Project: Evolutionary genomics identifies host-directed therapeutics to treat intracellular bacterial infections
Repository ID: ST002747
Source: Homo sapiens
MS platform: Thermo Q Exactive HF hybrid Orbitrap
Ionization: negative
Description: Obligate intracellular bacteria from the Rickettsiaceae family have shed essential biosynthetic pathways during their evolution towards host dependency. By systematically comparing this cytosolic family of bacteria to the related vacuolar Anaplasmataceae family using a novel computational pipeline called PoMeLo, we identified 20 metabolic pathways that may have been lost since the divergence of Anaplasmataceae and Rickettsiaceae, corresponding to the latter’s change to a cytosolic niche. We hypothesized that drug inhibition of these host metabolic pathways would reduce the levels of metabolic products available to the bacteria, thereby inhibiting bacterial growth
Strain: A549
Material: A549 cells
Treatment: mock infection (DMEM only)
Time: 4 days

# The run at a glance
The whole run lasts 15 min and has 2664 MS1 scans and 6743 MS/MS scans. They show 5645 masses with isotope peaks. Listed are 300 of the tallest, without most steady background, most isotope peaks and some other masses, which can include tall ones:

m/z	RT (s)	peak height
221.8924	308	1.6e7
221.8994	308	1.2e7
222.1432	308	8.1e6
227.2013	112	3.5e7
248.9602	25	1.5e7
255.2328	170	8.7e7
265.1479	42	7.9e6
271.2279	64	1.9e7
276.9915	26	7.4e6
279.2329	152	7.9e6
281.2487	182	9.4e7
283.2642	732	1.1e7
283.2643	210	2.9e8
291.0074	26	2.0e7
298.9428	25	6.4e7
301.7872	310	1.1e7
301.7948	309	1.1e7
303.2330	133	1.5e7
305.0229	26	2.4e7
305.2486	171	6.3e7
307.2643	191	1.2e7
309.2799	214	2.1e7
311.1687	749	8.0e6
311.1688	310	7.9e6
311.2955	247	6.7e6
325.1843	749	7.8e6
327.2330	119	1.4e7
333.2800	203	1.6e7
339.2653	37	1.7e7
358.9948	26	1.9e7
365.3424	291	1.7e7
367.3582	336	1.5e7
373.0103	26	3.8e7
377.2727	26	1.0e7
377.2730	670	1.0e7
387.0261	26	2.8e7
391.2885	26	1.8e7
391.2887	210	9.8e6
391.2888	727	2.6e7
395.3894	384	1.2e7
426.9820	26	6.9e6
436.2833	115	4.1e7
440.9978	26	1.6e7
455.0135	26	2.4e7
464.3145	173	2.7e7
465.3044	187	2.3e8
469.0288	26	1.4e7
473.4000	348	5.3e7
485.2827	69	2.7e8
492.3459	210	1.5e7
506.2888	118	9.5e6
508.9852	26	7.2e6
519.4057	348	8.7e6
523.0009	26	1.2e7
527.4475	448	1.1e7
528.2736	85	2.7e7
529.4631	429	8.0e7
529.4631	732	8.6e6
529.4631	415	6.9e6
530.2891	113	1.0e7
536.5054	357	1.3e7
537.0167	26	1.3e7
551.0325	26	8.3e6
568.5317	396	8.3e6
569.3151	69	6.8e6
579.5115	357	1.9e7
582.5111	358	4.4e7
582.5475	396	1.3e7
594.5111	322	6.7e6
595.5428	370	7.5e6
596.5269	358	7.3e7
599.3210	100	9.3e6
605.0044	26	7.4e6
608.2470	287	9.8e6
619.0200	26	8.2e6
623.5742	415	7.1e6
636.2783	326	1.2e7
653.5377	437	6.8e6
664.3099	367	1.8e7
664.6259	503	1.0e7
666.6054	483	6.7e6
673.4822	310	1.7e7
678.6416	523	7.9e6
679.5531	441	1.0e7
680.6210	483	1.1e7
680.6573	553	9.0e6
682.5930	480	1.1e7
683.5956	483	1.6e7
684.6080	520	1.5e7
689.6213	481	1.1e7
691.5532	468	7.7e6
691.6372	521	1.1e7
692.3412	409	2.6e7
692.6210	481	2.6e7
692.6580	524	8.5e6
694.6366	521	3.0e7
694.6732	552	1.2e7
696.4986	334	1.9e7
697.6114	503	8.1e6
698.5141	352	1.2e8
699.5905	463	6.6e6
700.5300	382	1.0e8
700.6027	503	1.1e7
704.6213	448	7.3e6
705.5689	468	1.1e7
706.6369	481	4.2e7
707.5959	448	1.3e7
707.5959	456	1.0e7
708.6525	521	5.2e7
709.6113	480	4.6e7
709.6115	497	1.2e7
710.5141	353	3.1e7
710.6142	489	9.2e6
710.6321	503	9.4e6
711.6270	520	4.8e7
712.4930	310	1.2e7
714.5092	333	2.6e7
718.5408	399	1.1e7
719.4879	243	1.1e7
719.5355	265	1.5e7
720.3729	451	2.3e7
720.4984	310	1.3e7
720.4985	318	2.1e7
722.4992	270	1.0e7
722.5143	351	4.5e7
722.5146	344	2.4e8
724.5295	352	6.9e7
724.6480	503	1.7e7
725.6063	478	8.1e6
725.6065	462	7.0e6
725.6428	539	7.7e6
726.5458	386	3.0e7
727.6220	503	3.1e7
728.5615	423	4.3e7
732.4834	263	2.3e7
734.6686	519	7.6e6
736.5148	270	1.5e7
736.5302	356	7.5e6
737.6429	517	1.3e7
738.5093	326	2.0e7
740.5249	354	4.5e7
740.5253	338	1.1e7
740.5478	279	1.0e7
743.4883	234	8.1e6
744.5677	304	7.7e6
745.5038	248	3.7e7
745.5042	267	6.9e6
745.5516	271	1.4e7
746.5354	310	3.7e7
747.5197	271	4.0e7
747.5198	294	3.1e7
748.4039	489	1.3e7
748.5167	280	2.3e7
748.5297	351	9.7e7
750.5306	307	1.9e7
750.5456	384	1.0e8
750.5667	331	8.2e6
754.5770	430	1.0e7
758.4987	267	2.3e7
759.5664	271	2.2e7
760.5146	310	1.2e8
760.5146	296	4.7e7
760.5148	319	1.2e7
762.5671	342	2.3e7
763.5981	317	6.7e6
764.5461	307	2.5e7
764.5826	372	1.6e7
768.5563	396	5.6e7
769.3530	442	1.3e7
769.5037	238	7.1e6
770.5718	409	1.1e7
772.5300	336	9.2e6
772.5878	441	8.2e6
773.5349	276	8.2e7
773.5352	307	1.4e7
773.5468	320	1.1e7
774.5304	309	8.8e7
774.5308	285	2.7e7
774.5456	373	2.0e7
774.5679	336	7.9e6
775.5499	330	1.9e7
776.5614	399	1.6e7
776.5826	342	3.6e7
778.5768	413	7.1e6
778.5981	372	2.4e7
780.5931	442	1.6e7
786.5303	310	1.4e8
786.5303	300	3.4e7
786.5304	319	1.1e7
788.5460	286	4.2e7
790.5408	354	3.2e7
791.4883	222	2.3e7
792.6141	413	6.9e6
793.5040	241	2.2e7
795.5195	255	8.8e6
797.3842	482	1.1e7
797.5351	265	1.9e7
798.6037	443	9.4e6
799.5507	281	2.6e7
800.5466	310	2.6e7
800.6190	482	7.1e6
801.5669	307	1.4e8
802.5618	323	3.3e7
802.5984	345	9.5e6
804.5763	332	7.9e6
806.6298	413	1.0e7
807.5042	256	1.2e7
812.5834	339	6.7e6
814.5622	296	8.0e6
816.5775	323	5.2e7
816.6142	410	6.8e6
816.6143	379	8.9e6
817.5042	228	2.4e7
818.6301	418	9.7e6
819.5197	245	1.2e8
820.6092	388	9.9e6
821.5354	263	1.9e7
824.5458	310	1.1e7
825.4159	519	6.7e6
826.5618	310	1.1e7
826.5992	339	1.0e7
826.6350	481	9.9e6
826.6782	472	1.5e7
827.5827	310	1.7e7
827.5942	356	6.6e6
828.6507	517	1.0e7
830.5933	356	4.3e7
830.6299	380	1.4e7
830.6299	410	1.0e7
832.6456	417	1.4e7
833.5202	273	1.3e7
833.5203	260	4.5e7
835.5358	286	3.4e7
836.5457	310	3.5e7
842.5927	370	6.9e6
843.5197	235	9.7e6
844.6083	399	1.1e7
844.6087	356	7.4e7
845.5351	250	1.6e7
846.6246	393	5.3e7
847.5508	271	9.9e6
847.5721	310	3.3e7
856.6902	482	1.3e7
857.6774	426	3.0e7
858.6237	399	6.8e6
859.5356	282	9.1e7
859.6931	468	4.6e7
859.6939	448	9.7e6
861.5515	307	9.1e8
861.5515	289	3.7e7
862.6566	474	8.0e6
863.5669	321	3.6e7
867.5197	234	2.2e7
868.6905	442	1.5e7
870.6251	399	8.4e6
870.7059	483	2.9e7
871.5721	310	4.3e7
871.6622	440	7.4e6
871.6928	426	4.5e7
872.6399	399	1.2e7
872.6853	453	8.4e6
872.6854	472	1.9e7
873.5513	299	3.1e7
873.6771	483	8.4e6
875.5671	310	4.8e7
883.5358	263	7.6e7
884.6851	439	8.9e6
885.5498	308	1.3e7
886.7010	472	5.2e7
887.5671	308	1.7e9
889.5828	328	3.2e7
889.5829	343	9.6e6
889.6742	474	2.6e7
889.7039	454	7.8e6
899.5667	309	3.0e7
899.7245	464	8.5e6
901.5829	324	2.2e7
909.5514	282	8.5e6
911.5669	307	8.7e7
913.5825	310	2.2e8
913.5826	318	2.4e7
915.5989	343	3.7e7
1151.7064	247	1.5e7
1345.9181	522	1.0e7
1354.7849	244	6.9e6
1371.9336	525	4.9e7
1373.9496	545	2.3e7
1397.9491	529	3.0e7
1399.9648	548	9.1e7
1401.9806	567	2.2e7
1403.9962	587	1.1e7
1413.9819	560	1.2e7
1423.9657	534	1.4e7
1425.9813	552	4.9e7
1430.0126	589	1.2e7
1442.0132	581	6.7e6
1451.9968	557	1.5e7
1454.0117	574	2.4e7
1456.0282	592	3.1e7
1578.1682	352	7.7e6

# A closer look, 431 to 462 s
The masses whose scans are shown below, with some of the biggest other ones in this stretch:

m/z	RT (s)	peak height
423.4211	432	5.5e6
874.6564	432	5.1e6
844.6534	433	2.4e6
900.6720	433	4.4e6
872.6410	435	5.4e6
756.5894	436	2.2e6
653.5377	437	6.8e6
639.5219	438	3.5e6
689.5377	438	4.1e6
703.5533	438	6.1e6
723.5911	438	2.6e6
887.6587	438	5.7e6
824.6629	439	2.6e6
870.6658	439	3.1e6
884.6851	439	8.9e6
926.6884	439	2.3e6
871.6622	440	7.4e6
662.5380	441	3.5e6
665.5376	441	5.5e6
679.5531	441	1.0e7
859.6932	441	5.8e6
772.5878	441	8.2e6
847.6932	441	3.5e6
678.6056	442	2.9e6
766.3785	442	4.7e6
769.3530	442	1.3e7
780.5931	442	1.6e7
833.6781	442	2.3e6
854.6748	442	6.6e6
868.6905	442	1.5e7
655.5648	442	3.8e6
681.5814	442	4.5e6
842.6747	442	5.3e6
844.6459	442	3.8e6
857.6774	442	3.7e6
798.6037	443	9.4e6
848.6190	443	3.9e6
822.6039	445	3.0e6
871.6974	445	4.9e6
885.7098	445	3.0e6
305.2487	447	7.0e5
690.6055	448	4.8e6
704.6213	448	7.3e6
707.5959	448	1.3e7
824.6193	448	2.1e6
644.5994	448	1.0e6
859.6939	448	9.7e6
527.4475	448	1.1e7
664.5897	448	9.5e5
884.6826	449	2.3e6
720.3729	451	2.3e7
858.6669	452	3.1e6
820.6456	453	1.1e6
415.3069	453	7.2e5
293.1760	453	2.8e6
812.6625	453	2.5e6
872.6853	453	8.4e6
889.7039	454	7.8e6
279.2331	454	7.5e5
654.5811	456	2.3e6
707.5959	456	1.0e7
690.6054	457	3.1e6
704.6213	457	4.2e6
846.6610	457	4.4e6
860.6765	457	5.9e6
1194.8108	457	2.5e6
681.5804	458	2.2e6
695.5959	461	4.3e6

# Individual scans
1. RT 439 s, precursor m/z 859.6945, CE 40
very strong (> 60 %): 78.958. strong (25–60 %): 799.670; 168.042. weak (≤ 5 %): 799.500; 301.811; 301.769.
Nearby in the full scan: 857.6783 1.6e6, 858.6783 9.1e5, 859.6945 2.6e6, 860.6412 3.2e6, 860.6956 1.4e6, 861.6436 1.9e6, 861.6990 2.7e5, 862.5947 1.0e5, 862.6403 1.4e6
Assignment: sphingomyelin; SM 42:1;O2; C47H95N2O6P; [M+HCOO]-.
Assigned peaks: 799.670 C46H92N2O6P- (C2H4O2 lost) | 168.042 C4H11NO4P- | 78.958 O3P-

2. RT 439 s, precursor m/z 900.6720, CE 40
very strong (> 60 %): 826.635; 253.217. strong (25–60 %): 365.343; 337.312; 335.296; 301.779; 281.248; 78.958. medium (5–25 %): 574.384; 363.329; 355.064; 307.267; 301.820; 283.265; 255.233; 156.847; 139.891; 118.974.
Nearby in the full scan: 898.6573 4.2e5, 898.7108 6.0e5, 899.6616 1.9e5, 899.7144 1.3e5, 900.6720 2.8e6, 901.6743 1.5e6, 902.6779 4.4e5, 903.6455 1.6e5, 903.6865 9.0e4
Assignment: Lipid: PC 40:2 (C48H92NO8P, [M+CH3COO]-).
Assigned peaks: 335.296 C22H39O2- | 281.248 C18H33O2- | 255.233 C16H31O2- | 253.217 C16H29O2- | 78.958 O3P-

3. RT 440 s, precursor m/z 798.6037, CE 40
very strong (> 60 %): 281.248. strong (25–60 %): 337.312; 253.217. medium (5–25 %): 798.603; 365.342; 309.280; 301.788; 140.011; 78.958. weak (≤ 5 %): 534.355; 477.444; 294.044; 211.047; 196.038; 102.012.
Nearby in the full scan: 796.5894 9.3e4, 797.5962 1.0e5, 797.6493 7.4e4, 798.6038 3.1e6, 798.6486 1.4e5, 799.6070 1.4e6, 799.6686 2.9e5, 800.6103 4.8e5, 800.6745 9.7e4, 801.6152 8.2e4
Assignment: The fragments point to phosphatidylethanolamine: PE 18:1_22:1, C45H86NO8P, [M-H]-.
Assigned peaks: 798.603 C45H85NO8P- (precursor) | 534.355 C27H53NO7P- | 365.342 C24H45O2- | 309.280 C20H37O2- | 281.248 C18H33O2- | 253.217 C16H29O2- | 140.011 C2H7NO4P-

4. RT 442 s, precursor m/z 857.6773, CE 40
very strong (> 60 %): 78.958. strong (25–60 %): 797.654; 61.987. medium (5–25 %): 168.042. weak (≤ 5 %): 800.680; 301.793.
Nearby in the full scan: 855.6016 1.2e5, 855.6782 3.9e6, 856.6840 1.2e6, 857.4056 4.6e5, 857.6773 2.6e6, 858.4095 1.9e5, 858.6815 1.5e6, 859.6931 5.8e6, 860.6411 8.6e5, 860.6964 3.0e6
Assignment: Lipid: SM 42:2;O2 (C47H93N2O6P, [M+HCOO]-).
Assigned peaks: 797.654 C46H90N2O6P- (C2H4O2 lost) | 168.042 C4H11NO4P-

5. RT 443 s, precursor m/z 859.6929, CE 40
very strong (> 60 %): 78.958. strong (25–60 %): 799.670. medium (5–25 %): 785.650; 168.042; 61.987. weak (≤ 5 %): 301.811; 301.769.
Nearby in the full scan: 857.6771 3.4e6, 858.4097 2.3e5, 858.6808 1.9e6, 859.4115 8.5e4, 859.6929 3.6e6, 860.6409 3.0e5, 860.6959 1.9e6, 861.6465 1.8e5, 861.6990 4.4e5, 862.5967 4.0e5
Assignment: Lipid: SM 42:1;O2 (C47H95N2O6P, [M+HCOO]-).
Assigned peaks: 799.670 C46H92N2O6P- (C2H4O2 lost) | 168.042 C4H11NO4P-

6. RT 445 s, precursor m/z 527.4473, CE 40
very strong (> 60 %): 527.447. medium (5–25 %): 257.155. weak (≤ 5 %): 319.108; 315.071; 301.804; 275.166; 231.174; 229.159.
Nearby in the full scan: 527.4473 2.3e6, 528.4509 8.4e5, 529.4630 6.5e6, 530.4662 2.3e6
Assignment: Likely formula C35H60O3 ([M-H]-, ion C35H59O3-).
Assigned peaks: 527.447 C35H59O3- (precursor) | 257.155 C17H21O2- | 229.159 C16H21O-
Structure candidates for C35H60O3 [M-H]-, most likely first: 0.23 CCCCCCCCCCCCCCCCCCOC(=O)C=Cc1cc(C(C)(C)C)c(O)c(C(C)(C)C)c1 | 0.08 CCCCCCCCCCCCCCCCCCOC(=O)C=Cc1cc(C(C)(C)C)cc(C(C)(C)C)c1O | 0.03 octadecyl 2-(3,5-ditert-butyl-2-hydroxyphenyl)prop-2-enoate, C=C(C(=O)OCCCCCCCCCCCCCCCCCC)c1cc(C(C)(C)C)cc(C(C)(C)C)c1O | 0.66 not listed

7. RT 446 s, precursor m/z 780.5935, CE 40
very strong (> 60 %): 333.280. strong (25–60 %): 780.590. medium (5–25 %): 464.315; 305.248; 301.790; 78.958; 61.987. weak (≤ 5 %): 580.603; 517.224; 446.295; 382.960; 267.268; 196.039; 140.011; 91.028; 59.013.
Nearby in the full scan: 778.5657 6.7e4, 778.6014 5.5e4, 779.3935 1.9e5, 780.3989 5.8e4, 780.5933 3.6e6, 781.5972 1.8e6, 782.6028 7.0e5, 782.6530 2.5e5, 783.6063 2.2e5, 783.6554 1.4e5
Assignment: Ion formula C45H83NO7P-; adduct and structure open. Likely class: Glycerophospholipids.
Assigned peaks: 780.590 C45H83NO7P- (precursor) | 464.315 C23H47NO6P- | 333.280 C22H37O2- | 305.248 C20H33O2- | 140.011 C2H7NO4P- | 78.958 O3P-

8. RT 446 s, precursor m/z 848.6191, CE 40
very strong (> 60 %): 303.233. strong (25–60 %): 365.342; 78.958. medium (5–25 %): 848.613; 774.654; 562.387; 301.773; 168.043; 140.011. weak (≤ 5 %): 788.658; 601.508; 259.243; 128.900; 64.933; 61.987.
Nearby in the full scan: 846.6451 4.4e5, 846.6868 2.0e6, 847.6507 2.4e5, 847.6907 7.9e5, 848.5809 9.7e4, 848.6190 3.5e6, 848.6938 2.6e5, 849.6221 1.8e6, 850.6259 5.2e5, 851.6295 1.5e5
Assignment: Lipid: PE 20:4_24:1 (C49H88NO8P, [M-H]-). Double-bond positions are not determined.
Assigned peaks: 848.613 C49H87NO8P- (precursor) | 562.387 C29H57NO7P- | 365.342 C24H45O2- | 303.233 C20H31O2- | 259.243 C19H31- | 168.043 C4H11NO4P- | 140.011 C2H7NO4P-

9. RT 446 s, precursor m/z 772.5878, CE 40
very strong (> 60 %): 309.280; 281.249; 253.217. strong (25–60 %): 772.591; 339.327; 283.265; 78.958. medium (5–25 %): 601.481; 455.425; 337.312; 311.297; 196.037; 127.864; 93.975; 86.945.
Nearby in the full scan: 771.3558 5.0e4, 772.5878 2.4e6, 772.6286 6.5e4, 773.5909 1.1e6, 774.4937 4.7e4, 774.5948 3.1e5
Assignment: Level 3: PE 38:1 | C43H84NO8P | [M-H]-.
Assigned peaks: 772.591 C43H83NO8P- (precursor) | 455.425 C32H55O- | 339.327 C22H43O2- | 309.280 C20H37O2- | 281.249 C18H33O2- | 253.217 C16H29O2- | 196.037 C5H11NO5P- | 78.958 O3P-

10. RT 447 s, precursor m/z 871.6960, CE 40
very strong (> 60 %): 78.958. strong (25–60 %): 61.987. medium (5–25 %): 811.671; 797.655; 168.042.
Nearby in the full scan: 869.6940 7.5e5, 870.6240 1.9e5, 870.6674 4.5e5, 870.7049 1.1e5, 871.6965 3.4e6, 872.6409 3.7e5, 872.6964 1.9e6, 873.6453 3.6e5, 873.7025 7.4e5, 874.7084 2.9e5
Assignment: [M+HCOO]- of SM 43:2;O2, C48H95N2O6P (rule-based lipid annotation).
Assigned peaks: 811.671 C47H92N2O6P- (C2H4O2 lost) | 797.655 C46H90N2O6P- (C3H6O2 lost) | 168.042 C4H11NO4P-

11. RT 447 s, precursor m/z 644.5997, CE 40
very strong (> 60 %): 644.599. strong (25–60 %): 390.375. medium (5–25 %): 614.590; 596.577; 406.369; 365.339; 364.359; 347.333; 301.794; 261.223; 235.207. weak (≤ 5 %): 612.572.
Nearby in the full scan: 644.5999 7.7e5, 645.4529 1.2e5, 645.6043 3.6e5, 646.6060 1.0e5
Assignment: Tentatively the lipid Cer 42:3;O2 (C42H79NO3, [M-H]-).
Assigned peaks: 644.599 C42H78NO3- (precursor) | 612.572 C41H74NO2- (CH4O lost) | 596.577 C41H74NO- (CH4O2 lost) | 406.369 C26H48NO2- | 390.375 C26H48NO- | 261.223 C18H29O- | 235.207 C16H27O-

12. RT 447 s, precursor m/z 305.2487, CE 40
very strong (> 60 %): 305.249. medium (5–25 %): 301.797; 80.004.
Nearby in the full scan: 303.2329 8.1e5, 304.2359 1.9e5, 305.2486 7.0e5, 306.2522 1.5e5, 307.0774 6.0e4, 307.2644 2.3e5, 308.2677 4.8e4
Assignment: Ion formula C20H33O2-; adduct and structure open. May be an in-source fragment.

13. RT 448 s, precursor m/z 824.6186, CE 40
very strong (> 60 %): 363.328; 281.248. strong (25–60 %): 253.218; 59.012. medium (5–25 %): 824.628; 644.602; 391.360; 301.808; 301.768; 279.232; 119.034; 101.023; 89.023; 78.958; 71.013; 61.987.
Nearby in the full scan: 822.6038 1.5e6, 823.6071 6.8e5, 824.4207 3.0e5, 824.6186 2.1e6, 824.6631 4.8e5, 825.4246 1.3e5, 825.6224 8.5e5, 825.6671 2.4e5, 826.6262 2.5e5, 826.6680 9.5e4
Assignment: Best ion formula, uncertain: C47H87NO8P-. Likely class: Glycerophospholipids. A better scan would help confirm this.
Assigned peaks: 281.248 C18H33O2- | 279.232 C18H31O2- | 119.034 C4H7O4- | 101.023 C4H5O3- | 89.023 C3H5O3- | 78.958 O3P- | 71.013 C3H3O2-

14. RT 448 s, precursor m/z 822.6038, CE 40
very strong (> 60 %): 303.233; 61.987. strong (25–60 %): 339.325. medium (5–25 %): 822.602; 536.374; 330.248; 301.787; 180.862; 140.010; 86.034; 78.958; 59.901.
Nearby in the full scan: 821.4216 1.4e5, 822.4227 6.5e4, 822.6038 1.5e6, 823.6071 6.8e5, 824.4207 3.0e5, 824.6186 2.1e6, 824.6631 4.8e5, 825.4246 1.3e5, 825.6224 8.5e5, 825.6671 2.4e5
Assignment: The fragments point to phosphatidylethanolamine: PE 20:4_22:0, C47H86NO8P, [M-H]-. Chain lengths come from the fragments; sn-positions and double-bond positions are open.
Assigned peaks: 822.602 C47H85NO8P- (precursor) | 303.233 C20H31O2- | 140.010 C6H4O4-• | 78.958 O3P-

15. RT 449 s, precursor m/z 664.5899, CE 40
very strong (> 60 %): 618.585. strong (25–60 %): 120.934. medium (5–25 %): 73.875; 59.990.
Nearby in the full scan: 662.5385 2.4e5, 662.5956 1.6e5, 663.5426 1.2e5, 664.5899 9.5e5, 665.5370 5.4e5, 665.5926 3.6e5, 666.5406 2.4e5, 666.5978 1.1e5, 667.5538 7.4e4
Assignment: Best ion formula, uncertain: C41H78NO5-. A better scan would help confirm this.

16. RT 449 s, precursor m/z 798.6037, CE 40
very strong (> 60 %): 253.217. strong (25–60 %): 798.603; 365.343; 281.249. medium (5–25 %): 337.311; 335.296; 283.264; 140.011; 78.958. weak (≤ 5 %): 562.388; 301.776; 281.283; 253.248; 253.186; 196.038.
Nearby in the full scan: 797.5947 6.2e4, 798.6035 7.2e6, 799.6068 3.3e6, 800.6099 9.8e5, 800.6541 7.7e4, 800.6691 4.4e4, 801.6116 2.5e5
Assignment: phosphatidylethanolamine; PE 40:2; C45H86NO8P; [M-H]-.
Assigned peaks: 798.603 C45H85NO8P- (precursor) | 365.343 C24H45O2- | 337.311 C22H41O2- | 335.296 C22H39O2- | 283.264 C18H35O2- | 281.249 C18H33O2- | 253.217 C16H29O2- | 140.011 C2H7NO4P-

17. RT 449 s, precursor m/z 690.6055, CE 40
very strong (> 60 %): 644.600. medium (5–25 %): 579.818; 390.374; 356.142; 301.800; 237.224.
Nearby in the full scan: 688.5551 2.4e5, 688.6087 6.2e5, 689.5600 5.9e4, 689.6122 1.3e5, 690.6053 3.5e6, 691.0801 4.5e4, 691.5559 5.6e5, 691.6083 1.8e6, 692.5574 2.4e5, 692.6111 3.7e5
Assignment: Comes out with scan 11, and the two masses fit one molecule, C42H79NO3, as [M-H]- there and [M+HCOO]- here. So this ion is probably C43H80NO5-.

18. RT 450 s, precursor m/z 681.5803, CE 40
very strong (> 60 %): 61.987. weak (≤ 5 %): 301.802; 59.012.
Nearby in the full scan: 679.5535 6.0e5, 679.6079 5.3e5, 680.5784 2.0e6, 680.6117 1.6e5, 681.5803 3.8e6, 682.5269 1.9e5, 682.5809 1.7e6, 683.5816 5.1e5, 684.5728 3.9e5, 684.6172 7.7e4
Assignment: Likely inorganic or metal-containing ion. A better scan would help confirm this.

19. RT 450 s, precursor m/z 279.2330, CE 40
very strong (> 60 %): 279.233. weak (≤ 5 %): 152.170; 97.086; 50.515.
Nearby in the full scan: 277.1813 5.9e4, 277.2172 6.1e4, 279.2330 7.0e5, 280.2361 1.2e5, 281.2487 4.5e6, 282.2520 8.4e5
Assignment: Best ion formula, uncertain: C18H31O2-. A better scan would help confirm this.

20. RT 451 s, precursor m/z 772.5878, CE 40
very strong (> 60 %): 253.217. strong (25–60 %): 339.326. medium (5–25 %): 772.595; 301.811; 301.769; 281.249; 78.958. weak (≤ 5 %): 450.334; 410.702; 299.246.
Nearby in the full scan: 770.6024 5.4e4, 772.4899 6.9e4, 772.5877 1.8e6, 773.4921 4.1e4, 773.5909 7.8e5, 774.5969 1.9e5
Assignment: Likely formula C43H84NO8P ([M-H]-, ion C43H83NO8P-). Likely class: Glycerophospholipids.
Assigned peaks: 339.326 C22H43O2- | 281.249 C18H33O2- | 253.217 C16H29O2- | 78.958 O3P-

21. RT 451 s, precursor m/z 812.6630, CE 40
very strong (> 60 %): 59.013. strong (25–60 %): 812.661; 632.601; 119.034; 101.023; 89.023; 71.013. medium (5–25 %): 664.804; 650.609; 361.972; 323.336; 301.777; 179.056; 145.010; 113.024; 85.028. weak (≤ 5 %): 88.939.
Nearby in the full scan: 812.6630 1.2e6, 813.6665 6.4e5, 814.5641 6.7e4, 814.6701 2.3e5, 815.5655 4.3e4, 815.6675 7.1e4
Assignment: Ion formula C47H90NO9-; adduct and structure open. This ion alone may not settle the call.

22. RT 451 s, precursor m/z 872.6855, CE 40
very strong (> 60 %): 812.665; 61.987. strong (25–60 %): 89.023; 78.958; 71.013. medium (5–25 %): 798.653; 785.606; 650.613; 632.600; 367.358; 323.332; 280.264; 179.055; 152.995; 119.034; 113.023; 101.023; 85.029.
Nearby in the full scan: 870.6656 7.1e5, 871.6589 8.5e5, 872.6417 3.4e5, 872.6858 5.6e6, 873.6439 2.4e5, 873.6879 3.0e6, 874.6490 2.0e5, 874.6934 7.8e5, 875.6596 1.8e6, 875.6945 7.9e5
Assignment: Elutes with scan 21, and together they fit one molecule, C47H91NO9, as [M-H]- there and [M+CH3COO]- here. The ion is then C49H94NO11-.

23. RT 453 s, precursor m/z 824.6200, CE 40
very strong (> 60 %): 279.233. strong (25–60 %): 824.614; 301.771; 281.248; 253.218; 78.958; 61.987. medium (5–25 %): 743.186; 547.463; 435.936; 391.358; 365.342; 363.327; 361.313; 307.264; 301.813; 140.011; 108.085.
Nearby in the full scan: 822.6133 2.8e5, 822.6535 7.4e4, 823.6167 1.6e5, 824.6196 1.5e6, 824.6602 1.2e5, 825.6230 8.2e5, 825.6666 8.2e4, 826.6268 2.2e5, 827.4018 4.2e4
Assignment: phosphatidylethanolamine; PE 42:3; C47H88NO8P; [M-H]-. Sum composition; the individual chains are not resolved.
Assigned peaks: 824.614 C47H87NO8P- (precursor) | 391.358 C26H47O2- | 365.342 C24H45O2- | 363.327 C24H43O2- | 307.264 C20H35O2- | 281.248 C18H33O2- | 279.233 C18H31O2- | 253.218 C16H29O2- | 140.011 C2H7NO4P- | 78.958 O3P-

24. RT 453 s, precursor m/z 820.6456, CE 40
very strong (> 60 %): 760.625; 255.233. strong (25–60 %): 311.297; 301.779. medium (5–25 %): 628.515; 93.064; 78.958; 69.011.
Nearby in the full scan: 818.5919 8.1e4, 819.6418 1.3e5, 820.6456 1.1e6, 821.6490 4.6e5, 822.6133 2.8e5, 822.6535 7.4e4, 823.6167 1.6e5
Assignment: Best ion formula, uncertain: C45H91NO9P-. A better scan would help confirm this.

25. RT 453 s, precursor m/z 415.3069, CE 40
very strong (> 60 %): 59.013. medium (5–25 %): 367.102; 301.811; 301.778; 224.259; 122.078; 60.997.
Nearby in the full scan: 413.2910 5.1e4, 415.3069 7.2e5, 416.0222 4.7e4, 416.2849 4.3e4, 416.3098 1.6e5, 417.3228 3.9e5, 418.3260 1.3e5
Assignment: Best ion formula, uncertain: C23H43O6-. A better scan would help confirm this.

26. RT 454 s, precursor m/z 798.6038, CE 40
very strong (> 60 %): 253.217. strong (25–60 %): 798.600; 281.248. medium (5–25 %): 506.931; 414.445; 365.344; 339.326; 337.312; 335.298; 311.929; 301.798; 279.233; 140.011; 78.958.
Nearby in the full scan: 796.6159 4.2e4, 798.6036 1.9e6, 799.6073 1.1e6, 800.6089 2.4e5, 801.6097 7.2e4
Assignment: PE 40:2, C45H86NO8P, [M-H]-; phosphatidylethanolamine by its class-specific fragments.
Assigned peaks: 798.600 C45H85NO8P- (precursor) | 339.326 C22H43O2- | 337.312 C22H41O2- | 281.248 C18H33O2- | 279.233 C18H31O2- | 253.217 C16H29O2- | 78.958 O3P-

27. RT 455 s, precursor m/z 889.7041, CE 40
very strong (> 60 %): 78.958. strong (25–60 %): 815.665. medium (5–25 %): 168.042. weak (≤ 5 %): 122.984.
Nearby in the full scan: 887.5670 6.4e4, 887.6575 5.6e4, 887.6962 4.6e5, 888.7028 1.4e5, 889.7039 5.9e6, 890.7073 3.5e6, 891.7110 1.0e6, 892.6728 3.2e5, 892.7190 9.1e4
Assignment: Ion formula C49H98N2O9P-; adduct and structure open.

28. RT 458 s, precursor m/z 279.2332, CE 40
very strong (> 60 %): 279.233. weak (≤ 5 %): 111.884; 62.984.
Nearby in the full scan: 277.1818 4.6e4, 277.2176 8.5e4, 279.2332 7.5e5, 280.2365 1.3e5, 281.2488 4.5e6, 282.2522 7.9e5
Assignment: Best ion formula, uncertain: C18H31O2-. A better scan would help confirm this.

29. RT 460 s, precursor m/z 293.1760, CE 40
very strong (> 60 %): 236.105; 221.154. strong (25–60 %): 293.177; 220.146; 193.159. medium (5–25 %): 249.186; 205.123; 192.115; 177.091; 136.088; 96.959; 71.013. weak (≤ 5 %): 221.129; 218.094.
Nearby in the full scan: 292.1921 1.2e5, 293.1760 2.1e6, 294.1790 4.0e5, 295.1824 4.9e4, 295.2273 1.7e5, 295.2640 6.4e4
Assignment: The ion is best explained as C17H25O4-.
Assigned peaks: 293.177 C17H25O4- (precursor) | 249.186 C16H25O2- (CO2 lost) | 236.105 C13H16O4-• | 221.154 C14H21O2- (C3H4O2 lost) | 220.146 C14H20O2-• | 205.123 C13H17O2- (C4H8O2 lost) | 193.159 C13H21O- (C4H4O3 lost) | 192.115 C12H16O2-• | 177.091 C11H13O2- (C6H12O2 lost) | 136.088 C9H12O-•

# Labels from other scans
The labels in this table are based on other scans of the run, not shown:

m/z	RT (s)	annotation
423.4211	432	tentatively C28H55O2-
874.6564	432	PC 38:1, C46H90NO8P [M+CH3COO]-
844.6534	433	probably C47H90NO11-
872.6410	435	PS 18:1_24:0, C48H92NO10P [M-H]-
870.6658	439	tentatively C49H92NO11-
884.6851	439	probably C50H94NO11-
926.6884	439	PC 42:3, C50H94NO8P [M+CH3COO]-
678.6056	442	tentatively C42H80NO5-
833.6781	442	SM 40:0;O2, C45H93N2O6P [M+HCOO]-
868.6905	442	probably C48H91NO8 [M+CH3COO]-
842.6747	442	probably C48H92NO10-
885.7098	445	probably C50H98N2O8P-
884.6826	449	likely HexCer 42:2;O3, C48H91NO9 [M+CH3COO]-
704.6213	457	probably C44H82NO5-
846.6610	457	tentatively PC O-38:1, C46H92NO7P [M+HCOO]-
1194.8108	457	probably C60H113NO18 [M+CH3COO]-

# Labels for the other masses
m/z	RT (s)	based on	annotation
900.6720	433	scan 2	PC 40:2, C48H92NO8P [M+CH3COO]-
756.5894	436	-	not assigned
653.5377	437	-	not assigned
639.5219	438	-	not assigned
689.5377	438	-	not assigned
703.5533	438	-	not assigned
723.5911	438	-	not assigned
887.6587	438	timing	probably [M+NO3]- of the molecule that gives 884.6851 (C48H91NO9)
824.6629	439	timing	probably [M-H]- of the molecule that gives 884.6851 (C48H91NO9)
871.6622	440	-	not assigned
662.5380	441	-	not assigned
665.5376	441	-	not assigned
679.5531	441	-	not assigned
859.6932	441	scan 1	SM 42:1;O2, C47H95N2O6P [M+HCOO]-
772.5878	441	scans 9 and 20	PE 38:1, C43H84NO8P [M-H]-
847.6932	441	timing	probably [M+CH3COO]- of the molecule that gives 833.6781 (SM 40:0;O2)
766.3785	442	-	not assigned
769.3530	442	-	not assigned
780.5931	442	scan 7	C45H83NO7P-
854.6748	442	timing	probably [M+HCOO]- of the molecule that gives 868.6905 (C48H91NO8)
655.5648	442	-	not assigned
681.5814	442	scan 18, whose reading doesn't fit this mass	not assigned
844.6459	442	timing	probably [M+Cl]- of the molecule that gives 868.6905 (C48H91NO8)
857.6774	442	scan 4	SM 42:2;O2, C47H93N2O6P [M+HCOO]-
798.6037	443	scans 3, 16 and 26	PE 18:1_22:1, C45H86NO8P [M-H]-
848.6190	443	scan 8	PE 20:4_24:1, C49H88NO8P [M-H]-
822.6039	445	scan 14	PE 20:4_22:0, C47H86NO8P [M-H]-
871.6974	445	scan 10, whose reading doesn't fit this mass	not assigned
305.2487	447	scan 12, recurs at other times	probably C20H33O2- (perhaps background, or a peak's tail)
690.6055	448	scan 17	probably C43H80NO5-, which with 704.6213 and 707.5959 fits [M+HCOO]- of C42H79NO3
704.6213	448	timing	probably [M+CH3COO]- of the molecule that gives 690.6055 (C42H79NO3)
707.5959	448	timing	probably [M+NO3]- of the molecule that gives 690.6055 (C42H79NO3)
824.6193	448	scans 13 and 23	PE 42:3, C47H88NO8P [M-H]-
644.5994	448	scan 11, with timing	tentatively Cer 42:3;O2, C42H79NO3 [M-H]-, though it may just be an in-source fragment of the molecule that gives 824.6193 (PE 42:3)
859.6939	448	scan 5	SM 42:1;O2, C47H95N2O6P [M+HCOO]-
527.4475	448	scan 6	probably C35H60O3 [M-H]-
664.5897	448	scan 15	tentatively C41H78NO5-
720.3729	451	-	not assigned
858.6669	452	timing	probably [M+HCOO]- of the molecule that gives 872.6853 (C47H91NO9)
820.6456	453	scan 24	tentatively C45H91NO9P-
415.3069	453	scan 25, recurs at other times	tentatively C23H43O6- (perhaps background, or a peak's tail)
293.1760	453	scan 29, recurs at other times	C17H25O4- (perhaps background, or a peak's tail)
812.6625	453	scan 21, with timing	probably [M-H]- of the molecule that gives 872.6853 (C47H91NO9)
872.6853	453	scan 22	probably C49H94NO11-, which with 812.6625 and 858.6669 fits [M+CH3COO]- of C47H91NO9
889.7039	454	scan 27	probably C49H98N2O9P-
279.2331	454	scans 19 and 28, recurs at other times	tentatively C18H31O2- (perhaps background, or a peak's tail)
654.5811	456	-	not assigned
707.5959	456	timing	probably [M+NO3]- of the molecule that gives 704.6213 (C42H79NO3)
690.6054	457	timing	probably [M+HCOO]- of the molecule that gives 704.6213 (C42H79NO3)
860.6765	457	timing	probably [M+CH3COO]- of the molecule that gives 846.6610 (tentatively PC O-38:1)
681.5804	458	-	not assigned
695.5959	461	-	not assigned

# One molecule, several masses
- At 439 s, 3 masses probably come from one molecule, C48H91NO9: 884.6851 [M+CH3COO]-, 824.6629 [M-H]- and 887.6587 [M+NO3]-.
- At 442 s, 2 masses probably come from one molecule, SM 40:0;O2 (C45H93N2O6P): 833.6781 [M+HCOO]- and 847.6932 [M+CH3COO]-.
- At 442 s, 3 masses probably come from one molecule, C48H91NO8: 868.6905 [M+CH3COO]-, 854.6748 [M+HCOO]- and 844.6459 [M+Cl]-.
- At 448 s, 3 masses probably come from one molecule, C42H79NO3: 690.6055 [M+HCOO]-, 704.6213 [M+CH3COO]- and 707.5959 [M+NO3]-.
- At 453 s, 3 masses probably come from one molecule, C47H91NO9: 872.6853 [M+CH3COO]-, 812.6625 [M-H]- and 858.6669 [M+HCOO]-.
- At 457 s, 2 masses probably come from one molecule, tentatively PC O-38:1 (C46H92NO7P): 846.6610 [M+HCOO]- and 860.6765 [M+CH3COO]-.
- At 457 s, 3 masses probably come from one molecule, C42H79NO3: 704.6213 [M+CH3COO]-, 690.6054 [M+HCOO]- and 707.5959 [M+NO3]-.